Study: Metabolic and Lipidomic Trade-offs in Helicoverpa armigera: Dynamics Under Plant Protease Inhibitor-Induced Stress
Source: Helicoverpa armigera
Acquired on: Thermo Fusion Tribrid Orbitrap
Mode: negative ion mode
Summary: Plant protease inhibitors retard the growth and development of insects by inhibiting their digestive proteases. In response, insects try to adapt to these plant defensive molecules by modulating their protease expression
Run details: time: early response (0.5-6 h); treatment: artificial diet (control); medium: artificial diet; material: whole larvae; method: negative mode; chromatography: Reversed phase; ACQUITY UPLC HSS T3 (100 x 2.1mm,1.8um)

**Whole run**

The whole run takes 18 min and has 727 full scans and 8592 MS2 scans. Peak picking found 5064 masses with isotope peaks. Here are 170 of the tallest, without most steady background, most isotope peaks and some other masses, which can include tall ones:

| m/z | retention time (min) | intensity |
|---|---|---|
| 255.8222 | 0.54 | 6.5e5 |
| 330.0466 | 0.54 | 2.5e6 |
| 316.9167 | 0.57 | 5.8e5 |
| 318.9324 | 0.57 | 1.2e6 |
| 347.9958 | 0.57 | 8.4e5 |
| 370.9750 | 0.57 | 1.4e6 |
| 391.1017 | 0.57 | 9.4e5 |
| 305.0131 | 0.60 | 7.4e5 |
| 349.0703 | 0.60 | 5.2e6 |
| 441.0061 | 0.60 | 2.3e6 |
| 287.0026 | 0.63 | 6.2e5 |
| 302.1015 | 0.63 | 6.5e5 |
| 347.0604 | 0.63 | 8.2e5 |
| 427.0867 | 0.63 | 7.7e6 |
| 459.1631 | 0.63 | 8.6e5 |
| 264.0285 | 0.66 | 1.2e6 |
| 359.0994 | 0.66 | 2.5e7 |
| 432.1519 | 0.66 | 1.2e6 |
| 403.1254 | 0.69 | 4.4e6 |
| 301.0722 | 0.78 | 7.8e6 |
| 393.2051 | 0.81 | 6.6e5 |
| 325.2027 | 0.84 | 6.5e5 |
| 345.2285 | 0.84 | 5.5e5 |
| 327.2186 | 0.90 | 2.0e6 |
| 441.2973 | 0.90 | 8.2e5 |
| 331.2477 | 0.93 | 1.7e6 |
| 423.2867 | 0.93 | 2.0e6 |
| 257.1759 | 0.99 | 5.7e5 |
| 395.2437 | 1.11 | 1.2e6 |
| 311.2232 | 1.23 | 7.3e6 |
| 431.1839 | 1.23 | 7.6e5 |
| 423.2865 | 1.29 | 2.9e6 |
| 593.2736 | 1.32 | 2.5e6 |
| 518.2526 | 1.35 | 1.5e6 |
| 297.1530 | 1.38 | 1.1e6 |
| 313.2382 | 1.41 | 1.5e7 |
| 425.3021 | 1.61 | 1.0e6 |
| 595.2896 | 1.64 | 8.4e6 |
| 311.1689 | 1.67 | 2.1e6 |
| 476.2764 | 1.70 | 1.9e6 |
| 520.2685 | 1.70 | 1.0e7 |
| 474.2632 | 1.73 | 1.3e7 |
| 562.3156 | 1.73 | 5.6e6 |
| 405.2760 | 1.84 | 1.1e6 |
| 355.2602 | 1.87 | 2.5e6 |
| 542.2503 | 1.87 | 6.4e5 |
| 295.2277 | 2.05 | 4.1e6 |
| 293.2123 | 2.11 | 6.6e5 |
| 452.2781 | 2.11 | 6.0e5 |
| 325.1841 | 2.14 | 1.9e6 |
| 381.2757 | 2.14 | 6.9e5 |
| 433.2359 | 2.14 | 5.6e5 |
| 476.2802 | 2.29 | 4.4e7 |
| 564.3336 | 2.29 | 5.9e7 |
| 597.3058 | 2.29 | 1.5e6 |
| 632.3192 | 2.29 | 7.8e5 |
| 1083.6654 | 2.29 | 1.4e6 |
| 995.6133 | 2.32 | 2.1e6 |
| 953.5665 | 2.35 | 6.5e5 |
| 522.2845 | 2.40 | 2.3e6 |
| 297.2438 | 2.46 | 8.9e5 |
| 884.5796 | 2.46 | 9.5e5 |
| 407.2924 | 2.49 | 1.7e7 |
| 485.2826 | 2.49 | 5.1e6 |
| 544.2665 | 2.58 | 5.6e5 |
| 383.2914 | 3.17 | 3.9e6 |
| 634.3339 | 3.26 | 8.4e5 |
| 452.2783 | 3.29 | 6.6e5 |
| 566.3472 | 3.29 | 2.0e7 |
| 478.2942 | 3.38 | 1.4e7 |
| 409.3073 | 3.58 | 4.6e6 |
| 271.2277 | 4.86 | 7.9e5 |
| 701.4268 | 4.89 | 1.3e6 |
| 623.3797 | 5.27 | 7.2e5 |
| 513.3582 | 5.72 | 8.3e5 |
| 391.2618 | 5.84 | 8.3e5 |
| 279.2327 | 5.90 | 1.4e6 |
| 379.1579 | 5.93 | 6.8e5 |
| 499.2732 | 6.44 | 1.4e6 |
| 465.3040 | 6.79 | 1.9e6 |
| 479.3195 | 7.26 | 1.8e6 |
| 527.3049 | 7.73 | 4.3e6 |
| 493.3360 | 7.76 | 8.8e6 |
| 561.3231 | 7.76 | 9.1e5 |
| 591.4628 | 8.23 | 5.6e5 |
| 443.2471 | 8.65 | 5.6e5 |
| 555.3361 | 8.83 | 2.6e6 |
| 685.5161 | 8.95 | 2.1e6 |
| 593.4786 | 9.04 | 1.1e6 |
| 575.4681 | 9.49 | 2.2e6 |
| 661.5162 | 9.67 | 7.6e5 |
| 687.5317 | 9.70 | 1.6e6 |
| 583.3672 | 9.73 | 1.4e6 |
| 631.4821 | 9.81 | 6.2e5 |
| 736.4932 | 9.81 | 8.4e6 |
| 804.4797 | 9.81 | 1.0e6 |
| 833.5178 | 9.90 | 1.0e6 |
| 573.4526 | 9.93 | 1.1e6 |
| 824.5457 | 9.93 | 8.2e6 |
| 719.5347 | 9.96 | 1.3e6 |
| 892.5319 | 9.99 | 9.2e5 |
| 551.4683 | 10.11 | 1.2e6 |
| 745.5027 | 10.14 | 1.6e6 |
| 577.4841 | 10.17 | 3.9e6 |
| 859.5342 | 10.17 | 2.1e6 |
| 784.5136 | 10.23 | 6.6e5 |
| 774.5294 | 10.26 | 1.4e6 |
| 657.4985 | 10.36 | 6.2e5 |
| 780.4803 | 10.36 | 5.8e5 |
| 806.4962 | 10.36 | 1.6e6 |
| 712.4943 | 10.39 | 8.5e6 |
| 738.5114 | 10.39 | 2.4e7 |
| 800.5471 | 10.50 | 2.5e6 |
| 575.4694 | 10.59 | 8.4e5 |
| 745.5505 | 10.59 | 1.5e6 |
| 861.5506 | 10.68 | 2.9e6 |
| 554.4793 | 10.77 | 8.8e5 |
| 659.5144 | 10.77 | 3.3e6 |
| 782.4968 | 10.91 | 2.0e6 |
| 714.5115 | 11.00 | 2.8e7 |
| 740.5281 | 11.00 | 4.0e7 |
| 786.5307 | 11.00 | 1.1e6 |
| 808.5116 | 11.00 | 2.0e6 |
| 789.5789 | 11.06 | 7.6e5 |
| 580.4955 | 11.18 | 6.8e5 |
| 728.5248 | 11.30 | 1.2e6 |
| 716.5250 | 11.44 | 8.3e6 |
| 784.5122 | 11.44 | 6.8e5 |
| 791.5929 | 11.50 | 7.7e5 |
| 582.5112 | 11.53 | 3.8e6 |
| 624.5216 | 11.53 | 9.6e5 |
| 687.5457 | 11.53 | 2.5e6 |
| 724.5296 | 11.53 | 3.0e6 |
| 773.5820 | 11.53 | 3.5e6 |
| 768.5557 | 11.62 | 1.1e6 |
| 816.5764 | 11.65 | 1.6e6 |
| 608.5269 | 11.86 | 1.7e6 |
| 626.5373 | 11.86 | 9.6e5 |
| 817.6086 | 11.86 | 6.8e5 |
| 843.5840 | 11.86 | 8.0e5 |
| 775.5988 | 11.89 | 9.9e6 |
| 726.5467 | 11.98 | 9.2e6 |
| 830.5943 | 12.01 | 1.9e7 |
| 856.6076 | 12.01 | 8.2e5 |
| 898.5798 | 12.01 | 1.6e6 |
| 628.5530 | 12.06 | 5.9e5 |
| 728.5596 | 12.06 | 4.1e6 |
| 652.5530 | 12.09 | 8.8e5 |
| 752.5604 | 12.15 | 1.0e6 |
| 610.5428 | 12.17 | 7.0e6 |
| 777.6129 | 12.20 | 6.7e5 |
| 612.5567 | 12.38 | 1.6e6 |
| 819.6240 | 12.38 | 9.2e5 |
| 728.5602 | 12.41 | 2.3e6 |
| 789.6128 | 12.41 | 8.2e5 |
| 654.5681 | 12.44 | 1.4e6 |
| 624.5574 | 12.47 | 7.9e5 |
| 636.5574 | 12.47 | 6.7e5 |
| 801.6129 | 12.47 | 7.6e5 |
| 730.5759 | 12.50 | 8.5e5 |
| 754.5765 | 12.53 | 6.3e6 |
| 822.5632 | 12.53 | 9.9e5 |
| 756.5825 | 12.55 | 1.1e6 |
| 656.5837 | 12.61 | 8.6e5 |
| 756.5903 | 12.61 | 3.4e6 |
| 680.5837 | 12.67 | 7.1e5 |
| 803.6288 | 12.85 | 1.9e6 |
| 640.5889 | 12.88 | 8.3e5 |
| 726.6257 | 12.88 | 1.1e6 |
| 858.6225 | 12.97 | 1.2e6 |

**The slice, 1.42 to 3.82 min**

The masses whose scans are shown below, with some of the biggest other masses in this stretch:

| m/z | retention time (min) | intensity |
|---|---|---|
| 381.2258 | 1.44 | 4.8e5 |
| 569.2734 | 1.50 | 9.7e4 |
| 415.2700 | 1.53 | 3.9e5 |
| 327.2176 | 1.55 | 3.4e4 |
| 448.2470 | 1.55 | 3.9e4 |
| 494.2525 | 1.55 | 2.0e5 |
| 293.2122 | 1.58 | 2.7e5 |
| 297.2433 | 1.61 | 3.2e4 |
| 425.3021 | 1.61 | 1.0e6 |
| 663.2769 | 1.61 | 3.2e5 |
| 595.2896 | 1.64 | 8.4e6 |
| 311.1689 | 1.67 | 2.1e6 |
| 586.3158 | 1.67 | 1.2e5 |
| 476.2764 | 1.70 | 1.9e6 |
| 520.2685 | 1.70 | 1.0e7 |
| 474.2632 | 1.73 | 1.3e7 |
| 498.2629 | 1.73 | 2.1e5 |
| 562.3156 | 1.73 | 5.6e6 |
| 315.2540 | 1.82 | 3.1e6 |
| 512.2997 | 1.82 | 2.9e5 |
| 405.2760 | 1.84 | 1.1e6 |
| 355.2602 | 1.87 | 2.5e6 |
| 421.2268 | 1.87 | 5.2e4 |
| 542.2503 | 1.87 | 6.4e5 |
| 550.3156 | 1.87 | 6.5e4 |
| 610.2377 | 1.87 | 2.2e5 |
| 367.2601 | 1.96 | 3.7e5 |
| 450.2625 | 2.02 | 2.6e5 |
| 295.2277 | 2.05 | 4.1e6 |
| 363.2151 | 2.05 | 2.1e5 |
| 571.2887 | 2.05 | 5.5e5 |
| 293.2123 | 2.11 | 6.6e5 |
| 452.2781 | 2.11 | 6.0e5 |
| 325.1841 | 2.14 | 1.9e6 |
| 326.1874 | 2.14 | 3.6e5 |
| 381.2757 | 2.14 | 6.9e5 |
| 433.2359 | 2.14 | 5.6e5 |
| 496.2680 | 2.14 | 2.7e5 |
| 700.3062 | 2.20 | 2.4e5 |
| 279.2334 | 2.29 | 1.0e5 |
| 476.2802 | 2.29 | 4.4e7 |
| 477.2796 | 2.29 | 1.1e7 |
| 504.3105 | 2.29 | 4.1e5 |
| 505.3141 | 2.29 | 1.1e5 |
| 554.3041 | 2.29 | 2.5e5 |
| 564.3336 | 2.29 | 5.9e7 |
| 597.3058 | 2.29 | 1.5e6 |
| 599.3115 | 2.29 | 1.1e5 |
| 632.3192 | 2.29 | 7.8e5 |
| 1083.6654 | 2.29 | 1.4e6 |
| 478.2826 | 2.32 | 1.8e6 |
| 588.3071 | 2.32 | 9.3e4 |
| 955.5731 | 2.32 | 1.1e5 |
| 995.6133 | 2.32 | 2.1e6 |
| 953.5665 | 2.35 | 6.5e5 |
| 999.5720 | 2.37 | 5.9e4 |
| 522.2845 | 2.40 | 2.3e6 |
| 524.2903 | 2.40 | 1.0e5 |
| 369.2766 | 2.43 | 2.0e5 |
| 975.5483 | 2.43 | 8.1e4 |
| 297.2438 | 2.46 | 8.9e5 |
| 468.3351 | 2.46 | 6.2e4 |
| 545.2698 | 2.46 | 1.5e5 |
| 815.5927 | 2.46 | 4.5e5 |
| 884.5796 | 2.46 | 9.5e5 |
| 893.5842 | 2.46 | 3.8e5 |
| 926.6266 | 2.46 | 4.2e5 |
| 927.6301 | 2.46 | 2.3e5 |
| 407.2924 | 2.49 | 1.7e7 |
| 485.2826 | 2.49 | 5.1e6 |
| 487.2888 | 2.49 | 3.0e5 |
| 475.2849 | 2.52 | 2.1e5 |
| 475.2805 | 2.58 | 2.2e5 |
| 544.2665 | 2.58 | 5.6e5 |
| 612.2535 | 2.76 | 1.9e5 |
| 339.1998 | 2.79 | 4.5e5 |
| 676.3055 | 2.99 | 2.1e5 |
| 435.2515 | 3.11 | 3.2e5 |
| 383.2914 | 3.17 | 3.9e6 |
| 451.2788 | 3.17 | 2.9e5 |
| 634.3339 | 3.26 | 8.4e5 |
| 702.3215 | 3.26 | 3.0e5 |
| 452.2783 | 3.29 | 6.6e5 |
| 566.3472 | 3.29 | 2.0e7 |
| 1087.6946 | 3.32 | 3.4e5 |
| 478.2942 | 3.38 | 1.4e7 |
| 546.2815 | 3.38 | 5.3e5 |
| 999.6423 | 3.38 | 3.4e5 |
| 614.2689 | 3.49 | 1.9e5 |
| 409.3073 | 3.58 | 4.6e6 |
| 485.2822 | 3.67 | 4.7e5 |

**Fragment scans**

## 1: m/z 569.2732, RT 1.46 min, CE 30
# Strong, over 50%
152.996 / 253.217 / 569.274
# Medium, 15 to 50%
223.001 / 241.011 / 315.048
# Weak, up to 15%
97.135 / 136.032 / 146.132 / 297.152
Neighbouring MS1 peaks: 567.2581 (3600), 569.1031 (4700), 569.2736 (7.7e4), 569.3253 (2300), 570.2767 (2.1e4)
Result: Fragments are those of a lysophosphatidylinositol. Mass fits LPI 16:1, C25H47O12P, as [M-H]-.

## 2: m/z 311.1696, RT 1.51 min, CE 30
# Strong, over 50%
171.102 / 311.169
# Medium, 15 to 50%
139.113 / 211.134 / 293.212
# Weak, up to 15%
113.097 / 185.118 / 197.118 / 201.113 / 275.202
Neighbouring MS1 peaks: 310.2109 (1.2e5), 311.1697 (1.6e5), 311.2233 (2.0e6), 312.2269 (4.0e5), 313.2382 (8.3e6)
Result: Tentative composition C17H27O3S-. (p = 0.77) The spectrum may be mixed.

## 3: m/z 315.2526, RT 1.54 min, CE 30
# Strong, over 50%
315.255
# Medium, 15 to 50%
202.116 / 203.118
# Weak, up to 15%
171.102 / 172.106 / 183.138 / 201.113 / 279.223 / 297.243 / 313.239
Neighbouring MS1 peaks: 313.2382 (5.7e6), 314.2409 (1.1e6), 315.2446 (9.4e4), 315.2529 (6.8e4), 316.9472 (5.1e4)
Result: Losses from the precursor: H2O to 297.243. The ion is C18H35O4-. A better scan would help confirm this. The spectrum may be mixed.

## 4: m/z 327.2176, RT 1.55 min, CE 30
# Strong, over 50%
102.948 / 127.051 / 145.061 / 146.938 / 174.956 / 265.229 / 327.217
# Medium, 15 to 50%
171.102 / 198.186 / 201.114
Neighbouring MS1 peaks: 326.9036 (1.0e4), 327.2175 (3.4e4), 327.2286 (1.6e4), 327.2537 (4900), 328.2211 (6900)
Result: The ion is C18H31O5-. A better scan would help confirm this. Some main peaks are unassigned, so the spectrum may be mixed. The spectrum may be mixed.

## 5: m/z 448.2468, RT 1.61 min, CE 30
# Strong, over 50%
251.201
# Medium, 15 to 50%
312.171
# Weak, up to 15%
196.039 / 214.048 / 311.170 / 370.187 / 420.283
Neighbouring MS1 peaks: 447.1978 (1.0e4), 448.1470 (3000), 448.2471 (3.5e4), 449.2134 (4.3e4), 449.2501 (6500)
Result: [M-H]- of LPE 16:2, C21H40NO7P (rule-based lipid annotation).

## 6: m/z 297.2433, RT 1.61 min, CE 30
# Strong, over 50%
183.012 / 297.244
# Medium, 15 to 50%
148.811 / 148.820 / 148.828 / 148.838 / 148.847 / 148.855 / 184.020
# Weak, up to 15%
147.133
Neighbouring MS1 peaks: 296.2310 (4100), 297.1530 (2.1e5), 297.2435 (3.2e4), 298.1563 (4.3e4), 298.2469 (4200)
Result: The ion is C18H33O3-. A better scan would help confirm this. The spectrum may be mixed.

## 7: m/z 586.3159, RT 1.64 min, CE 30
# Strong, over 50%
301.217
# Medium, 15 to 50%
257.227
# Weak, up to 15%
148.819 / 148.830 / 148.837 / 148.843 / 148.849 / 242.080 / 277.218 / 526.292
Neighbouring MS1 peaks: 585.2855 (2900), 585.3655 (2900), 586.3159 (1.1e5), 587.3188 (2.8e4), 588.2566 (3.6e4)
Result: Level 3: LPC 20:5 | C28H48NO7P | [M+HCOO]-.

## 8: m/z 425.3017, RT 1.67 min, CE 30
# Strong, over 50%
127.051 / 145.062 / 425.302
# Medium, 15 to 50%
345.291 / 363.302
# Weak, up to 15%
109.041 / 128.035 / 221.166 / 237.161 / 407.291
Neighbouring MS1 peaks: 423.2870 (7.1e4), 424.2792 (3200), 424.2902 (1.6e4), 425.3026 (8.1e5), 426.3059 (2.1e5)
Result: Likely formula C23H42N2O5 ([M-H]-, ion C23H41N2O5-). (p = 1.00). Class: Carboxylic acids and derivatives.
Chance of each structure for C23H42N2O5 [M-H]-: 0.05 CCCCCCCCC1OC1CCCCCCCC(=O)NC(CCC(N)=O)C(=O)O (in silico) | 0.95 other

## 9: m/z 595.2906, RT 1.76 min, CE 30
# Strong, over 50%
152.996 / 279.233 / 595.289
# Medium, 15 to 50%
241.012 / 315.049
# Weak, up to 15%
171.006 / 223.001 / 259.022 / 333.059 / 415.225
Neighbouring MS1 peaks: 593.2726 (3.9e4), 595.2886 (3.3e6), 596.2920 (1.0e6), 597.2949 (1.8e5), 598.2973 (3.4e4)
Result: LPI 18:2, C27H49O12P, [M-H]-; lysophosphatidylinositol by its class-specific fragments.

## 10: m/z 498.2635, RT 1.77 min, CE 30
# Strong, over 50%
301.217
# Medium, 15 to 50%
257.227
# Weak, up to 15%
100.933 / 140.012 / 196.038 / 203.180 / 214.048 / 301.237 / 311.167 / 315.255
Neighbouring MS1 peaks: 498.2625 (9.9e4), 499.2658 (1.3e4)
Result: lysophosphatidylethanolamine; LPE 20:5; C25H42NO7P; [M-H]-.

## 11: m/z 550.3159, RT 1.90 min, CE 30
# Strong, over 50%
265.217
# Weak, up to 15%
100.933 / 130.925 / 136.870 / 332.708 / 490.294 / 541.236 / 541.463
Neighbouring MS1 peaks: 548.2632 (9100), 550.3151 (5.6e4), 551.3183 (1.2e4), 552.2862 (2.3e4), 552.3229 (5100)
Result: Fragments are those of a lysophosphatidylcholine. Mass fits LPC 17:2, C25H48NO7P, as [M+HCOO]-.

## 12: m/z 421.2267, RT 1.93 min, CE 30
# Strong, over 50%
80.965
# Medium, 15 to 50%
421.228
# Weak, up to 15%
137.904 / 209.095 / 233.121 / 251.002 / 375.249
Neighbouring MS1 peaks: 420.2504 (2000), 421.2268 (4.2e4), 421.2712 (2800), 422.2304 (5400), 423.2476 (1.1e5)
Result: Tentatively Docusate, CCCCC(CC)COC(=O)CC(C(=O)OCC(CC)CCCC)S(=O)(=O)O (C20H38O7S, [M-H]-). (p = 0.61). Class: Fatty Acyls.
Chance of each structure for C20H38O7S [M-H]-: 0.61 Docusate, CCCCC(CC)COC(=O)CC(C(=O)OCC(CC)CCCC)S(=O)(=O)O | 0.12 1,4-dioctoxy-1,4-dioxobutane-2-sulfonic acid, CCCCCCCCOC(=O)CC(C(=O)OCCCCCCCC)S(=O)(=O)O | 0.27 other

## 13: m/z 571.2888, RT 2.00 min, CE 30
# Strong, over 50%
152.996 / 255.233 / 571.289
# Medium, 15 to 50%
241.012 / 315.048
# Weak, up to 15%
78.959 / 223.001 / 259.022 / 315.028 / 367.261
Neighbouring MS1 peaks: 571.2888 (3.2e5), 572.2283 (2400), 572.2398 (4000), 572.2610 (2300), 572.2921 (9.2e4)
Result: LPI 16:0, C25H49O12P, [M-H]-; lysophosphatidylinositol by its class-specific fragments. Branching and the place of the chain on the backbone are not determined.

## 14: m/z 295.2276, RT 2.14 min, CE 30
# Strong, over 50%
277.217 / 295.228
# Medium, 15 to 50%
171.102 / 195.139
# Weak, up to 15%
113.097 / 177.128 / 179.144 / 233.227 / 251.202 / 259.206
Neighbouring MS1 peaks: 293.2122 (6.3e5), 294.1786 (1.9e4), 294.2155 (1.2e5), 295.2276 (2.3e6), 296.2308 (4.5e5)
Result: The ion is C18H31O3-. (p = 1.00) Class: Fatty Acyls.

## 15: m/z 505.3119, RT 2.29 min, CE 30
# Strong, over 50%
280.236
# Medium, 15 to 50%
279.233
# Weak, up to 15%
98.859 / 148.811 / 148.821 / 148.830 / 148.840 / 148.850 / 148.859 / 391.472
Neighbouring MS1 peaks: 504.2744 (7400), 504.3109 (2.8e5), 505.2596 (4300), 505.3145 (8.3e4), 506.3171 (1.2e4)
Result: The ion is C25H47NO7P-. What was isolated is the M+1 isotope of that ion.

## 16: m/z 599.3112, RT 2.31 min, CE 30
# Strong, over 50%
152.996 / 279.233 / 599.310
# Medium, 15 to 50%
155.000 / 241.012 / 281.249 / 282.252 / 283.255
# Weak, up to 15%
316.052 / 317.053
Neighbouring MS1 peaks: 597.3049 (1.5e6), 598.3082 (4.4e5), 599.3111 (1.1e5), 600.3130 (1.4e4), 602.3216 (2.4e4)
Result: Probably LPI 18:1, C27H51O12P, as [M-H]-. What was isolated is the M+2 isotope of that ion. (p = 0.79)

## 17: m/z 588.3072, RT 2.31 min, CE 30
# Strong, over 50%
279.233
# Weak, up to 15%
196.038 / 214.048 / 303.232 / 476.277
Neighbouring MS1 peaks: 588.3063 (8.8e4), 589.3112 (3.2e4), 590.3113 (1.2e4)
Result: Ranked ion formulas (unconfirmed): C32H47NO7P-, score 0.28.

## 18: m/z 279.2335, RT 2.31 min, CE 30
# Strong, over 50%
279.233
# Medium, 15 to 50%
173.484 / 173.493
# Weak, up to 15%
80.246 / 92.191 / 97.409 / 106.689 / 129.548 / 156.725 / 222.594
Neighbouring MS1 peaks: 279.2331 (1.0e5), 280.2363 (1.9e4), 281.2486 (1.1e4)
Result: Tentative composition C18H31O2-. A better scan would help confirm this.

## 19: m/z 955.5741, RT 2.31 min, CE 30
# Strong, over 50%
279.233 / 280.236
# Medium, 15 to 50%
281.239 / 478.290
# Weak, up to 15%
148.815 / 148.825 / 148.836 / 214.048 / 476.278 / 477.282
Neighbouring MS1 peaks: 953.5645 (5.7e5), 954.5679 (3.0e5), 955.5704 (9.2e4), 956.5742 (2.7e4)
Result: Tentative composition C46H87N2O14P2-. What was isolated is the M+2 isotope of that ion. (p = 0.55)

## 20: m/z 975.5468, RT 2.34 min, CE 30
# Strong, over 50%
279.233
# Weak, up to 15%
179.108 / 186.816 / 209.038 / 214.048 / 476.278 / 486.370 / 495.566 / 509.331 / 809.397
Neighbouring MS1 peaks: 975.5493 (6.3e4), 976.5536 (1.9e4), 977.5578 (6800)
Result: Tentative composition C46H86N2NaO14P2-. This ion alone may not settle the call. (p = 0.82)

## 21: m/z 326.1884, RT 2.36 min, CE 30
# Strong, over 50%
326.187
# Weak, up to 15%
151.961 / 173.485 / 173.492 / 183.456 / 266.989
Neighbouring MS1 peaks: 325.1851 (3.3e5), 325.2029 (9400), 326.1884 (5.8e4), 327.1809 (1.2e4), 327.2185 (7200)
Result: The ion is C18H29O3S-. What was isolated is the M+1 isotope of that ion.

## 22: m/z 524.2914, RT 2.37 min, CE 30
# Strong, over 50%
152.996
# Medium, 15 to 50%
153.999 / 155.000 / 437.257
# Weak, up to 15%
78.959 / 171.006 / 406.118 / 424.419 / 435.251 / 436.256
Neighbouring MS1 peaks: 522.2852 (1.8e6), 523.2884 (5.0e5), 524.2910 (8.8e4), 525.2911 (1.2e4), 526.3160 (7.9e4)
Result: The ion is C24H45NO9P-. (p = 0.96) Class: Glycerophospholipids. What was isolated is the M+2 isotope of that ion.

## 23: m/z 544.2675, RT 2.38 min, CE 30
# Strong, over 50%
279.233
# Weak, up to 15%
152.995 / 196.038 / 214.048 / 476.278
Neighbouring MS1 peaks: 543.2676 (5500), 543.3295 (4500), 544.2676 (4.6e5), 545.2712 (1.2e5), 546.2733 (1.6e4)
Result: Ranked ion formulas (unconfirmed): C26H43NO9P-, score 0.86. The first would be C26H44NO9P as [M-H]-.

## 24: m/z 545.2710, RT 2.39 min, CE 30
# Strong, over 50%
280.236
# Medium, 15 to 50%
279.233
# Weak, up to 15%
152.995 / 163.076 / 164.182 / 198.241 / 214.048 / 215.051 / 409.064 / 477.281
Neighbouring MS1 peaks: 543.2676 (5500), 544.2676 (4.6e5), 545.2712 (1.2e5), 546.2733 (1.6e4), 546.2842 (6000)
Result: No annotation.

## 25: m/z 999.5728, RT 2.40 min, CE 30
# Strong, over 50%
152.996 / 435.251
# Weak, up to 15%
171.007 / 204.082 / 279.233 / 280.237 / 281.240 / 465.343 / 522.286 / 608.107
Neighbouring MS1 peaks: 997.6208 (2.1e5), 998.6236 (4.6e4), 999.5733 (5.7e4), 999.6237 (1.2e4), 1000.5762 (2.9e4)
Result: Tentative composition C47H89N2O16P2-. This ion alone may not settle the call. (p = 0.76)

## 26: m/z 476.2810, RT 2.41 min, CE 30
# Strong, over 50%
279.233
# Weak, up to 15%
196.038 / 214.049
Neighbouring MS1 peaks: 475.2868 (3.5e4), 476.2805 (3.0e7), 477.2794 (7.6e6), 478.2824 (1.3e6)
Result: Likely formula C23H44NO7P ([M-H]-, ion C23H43NO7P-). (p = 1.00) Class: Glycerophospholipids.

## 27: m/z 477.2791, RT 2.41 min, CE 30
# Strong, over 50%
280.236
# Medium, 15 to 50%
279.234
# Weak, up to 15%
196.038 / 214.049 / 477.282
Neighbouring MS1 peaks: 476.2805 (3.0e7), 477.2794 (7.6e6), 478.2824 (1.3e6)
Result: The ion is C23H43NO7P-. What was isolated is the M+1 isotope of that ion.

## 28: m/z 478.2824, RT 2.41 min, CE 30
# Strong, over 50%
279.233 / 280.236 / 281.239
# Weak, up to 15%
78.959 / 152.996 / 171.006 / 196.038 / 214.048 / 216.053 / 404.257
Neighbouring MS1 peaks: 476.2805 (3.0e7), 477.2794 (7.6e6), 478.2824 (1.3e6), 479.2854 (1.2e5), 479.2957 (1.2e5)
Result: Probably LPE 18:2, C23H44NO7P, as [M-H]-. What was isolated is the M+2 isotope of that ion. (p = 0.76)

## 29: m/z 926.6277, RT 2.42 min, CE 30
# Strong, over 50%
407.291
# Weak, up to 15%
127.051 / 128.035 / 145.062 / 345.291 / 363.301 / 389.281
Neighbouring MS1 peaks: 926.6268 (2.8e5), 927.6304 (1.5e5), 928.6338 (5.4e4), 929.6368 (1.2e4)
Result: Unassigned.

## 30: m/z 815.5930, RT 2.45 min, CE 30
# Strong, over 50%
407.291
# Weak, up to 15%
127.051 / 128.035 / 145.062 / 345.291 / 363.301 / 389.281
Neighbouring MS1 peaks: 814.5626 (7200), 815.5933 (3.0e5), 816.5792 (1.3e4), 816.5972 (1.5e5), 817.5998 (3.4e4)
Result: Tentative composition C46H79N4O8-. (p = 0.66)

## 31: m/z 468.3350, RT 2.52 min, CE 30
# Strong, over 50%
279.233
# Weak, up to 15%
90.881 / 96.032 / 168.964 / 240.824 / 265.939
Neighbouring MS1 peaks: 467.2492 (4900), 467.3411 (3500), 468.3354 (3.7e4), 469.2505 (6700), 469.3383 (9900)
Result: Ranked ion formulas (unconfirmed): C26H46NO6-, score 0.08.

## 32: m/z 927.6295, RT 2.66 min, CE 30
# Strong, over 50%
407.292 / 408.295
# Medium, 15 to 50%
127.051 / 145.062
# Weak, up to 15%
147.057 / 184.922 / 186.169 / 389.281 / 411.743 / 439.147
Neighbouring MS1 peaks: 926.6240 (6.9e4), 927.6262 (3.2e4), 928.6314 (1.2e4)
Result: No annotation.

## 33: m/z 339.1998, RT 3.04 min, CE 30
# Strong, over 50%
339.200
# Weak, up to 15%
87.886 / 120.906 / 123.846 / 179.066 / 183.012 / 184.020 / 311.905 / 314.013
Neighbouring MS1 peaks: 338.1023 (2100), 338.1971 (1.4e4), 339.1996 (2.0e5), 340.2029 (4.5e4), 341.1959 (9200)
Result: Tentative composition C19H31O3S-. A better scan would help confirm this.

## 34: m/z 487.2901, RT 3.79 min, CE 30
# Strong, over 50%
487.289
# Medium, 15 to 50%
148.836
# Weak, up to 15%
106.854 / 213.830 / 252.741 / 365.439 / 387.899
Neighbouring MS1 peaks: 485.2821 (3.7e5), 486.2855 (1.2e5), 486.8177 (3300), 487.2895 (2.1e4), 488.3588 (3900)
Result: Tentative composition C25H43O9-. A better scan would help confirm this.

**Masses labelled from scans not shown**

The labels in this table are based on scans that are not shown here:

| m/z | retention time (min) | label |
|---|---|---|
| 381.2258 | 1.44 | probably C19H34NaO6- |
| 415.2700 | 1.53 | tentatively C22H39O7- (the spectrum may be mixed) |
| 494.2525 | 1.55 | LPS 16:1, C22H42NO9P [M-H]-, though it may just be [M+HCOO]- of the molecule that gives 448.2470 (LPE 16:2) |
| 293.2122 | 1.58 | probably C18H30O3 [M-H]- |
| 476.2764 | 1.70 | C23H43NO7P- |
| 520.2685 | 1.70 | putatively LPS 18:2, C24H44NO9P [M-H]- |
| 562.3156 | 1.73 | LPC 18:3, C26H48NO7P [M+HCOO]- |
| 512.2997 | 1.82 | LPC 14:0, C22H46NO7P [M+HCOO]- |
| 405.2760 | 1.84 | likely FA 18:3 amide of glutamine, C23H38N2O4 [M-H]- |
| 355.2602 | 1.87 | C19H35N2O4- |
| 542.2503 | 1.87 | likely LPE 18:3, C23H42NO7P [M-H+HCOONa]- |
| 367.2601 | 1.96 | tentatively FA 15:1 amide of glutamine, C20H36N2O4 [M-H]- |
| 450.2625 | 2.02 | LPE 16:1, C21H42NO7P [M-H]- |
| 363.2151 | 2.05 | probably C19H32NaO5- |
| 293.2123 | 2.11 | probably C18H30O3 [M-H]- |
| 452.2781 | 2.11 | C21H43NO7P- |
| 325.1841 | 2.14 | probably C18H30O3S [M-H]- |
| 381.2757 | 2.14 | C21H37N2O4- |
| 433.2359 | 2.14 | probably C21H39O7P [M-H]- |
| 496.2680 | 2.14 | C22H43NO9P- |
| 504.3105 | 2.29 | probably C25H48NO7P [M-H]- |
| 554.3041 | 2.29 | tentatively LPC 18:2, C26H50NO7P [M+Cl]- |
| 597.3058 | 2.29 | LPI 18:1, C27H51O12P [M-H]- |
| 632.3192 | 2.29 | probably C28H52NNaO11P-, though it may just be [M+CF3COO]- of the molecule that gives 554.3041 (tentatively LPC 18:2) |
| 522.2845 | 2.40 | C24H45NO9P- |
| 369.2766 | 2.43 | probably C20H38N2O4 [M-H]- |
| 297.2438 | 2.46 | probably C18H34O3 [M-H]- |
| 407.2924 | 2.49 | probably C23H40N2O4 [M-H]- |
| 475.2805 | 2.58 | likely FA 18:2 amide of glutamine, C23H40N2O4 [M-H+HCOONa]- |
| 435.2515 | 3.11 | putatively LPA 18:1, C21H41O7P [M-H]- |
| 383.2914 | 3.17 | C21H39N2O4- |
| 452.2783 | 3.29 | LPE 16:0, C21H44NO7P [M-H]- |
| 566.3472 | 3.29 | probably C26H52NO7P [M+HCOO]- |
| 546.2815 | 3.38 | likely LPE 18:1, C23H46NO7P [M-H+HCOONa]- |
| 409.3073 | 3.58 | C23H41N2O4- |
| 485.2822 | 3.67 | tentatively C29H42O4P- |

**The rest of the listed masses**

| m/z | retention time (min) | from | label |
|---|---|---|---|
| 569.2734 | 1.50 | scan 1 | LPI 16:1, C25H47O12P [M-H]- |
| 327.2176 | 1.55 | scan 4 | probably C18H31O5- (the spectrum may be mixed) |
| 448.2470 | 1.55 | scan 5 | LPE 16:2, C21H40NO7P [M-H]- |
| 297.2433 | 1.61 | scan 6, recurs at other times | probably C18H33O3- (the spectrum may be mixed) (perhaps background, or a peak's tail) |
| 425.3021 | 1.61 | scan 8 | probably C23H42N2O5 [M-H]- |
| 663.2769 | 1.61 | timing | probably [M-H+HCOONa]- of the molecule that gives 595.2896 (LPI 18:2) |
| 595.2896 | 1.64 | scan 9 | LPI 18:2, C27H49O12P [M-H]- |
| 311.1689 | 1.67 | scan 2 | tentatively C17H27O3S- (the spectrum may be mixed) |
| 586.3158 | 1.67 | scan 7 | LPC 20:5, C28H48NO7P [M+HCOO]- |
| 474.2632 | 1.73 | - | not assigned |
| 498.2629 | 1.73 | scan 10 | LPE 20:5, C25H42NO7P [M-H]- |
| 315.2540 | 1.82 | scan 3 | probably C18H35O4- (the spectrum may be mixed) |
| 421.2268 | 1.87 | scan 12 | tentatively Docusate, C20H38O7S [M-H]-, usually a lab contaminant |
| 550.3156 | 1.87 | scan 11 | LPC 17:2, C25H48NO7P [M+HCOO]- |
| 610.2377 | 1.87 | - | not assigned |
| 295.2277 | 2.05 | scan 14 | C18H31O3- |
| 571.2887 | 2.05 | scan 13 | LPI 16:0, C25H49O12P [M-H]- |
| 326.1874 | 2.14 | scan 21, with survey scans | probably an isotope peak of 325.1841 |
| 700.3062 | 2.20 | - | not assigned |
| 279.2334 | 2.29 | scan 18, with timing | C18H31O2-, probably an in-source fragment of the molecule that gives 476.2802 (C23H44NO7P) |
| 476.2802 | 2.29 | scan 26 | probably C23H44NO7P [M-H]- |
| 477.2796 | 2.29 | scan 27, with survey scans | probably an isotope peak of 476.2802 |
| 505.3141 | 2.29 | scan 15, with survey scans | probably an isotope peak of 504.3105 |
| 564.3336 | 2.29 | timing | probably [M+HCOO]- of the molecule that gives 554.3041 (tentatively LPC 18:2) |
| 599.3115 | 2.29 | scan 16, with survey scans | probably an isotope peak of 597.3058 |
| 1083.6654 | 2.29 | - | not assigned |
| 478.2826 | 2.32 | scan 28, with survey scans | probably an isotope peak of 476.2802 |
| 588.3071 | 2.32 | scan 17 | not assigned |
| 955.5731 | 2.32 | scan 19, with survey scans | probably an isotope peak of 953.5665 |
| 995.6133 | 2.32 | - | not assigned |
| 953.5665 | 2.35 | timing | probably [2M-H]- of the molecule that gives 476.2802 (C23H44NO7P) |
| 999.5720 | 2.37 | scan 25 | tentatively C47H89N2O16P2-, which with 975.5483 fits [M+HCOO]- of C46H88N2O14P2 |
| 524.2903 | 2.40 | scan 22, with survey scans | probably an isotope peak of 522.2845 |
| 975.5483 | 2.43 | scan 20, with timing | probably [M+Na-2H]- of the molecule that gives 999.5720 (tentatively C46H88N2O14P2) |
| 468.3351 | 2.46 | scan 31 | not assigned |
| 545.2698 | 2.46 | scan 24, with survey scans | probably an isotope peak of 544.2665 |
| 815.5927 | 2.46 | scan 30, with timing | probably [2M-H]- of the molecule that gives 407.2924 (C23H40N2O4) |
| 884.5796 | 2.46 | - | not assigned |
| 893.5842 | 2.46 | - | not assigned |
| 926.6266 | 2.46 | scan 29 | not assigned |
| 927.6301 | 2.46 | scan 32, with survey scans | probably an isotope peak of 926.6266 |
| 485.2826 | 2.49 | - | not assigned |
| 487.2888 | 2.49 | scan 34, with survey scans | probably an isotope peak of 485.2826, and not the ion that its scan alone suggests |
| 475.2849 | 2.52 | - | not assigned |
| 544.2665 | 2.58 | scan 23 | not assigned |
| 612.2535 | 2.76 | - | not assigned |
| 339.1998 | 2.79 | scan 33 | tentatively C19H31O3S- |
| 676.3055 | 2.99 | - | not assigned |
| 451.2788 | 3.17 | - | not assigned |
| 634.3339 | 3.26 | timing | probably [M+HCOO+HCOONa]- of the molecule that gives 566.3472 (C26H52NO7P) |
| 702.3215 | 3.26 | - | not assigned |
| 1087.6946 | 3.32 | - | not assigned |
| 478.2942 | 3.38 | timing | probably [M-H]- of the molecule that gives 546.2815 (likely LPE 18:1) |
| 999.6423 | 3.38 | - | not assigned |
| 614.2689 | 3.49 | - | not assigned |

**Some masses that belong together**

- At 1.64 min, 2 masses probably come from one molecule, LPI 18:2 (C27H49O12P): 595.2896 [M-H]- and 663.2769 [M-H+HCOONa]-.
- At 2.29 min, 2 masses probably come from one molecule, tentatively LPC 18:2 (C26H50NO7P): 554.3041 [M+Cl]- and 564.3336 [M+HCOO]-.
- At 2.29 min, 3 masses probably come from one molecule, C23H44NO7P: 476.2802 [M-H]-, 953.5665 [2M-H]- and 279.2334 fragment.
- At 2.37 min, 2 masses probably come from one molecule, C46H88N2O14P2: 999.5720 [M+HCOO]- and 975.5483 [M+Na-2H]-.
- At 2.49 min, 2 masses probably come from one molecule, C23H40N2O4: 407.2924 [M-H]- and 815.5927 [2M-H]-.
- At 3.29 min, 2 masses probably come from one molecule, C26H52NO7P: 566.3472 [M+HCOO]- and 634.3339 [M+HCOO+HCOONa]-.
- At 3.38 min, 2 masses probably come from one molecule, likely LPE 18:1 (C23H46NO7P): 546.2815 [M-H+HCOONa]- and 478.2942 [M-H]-.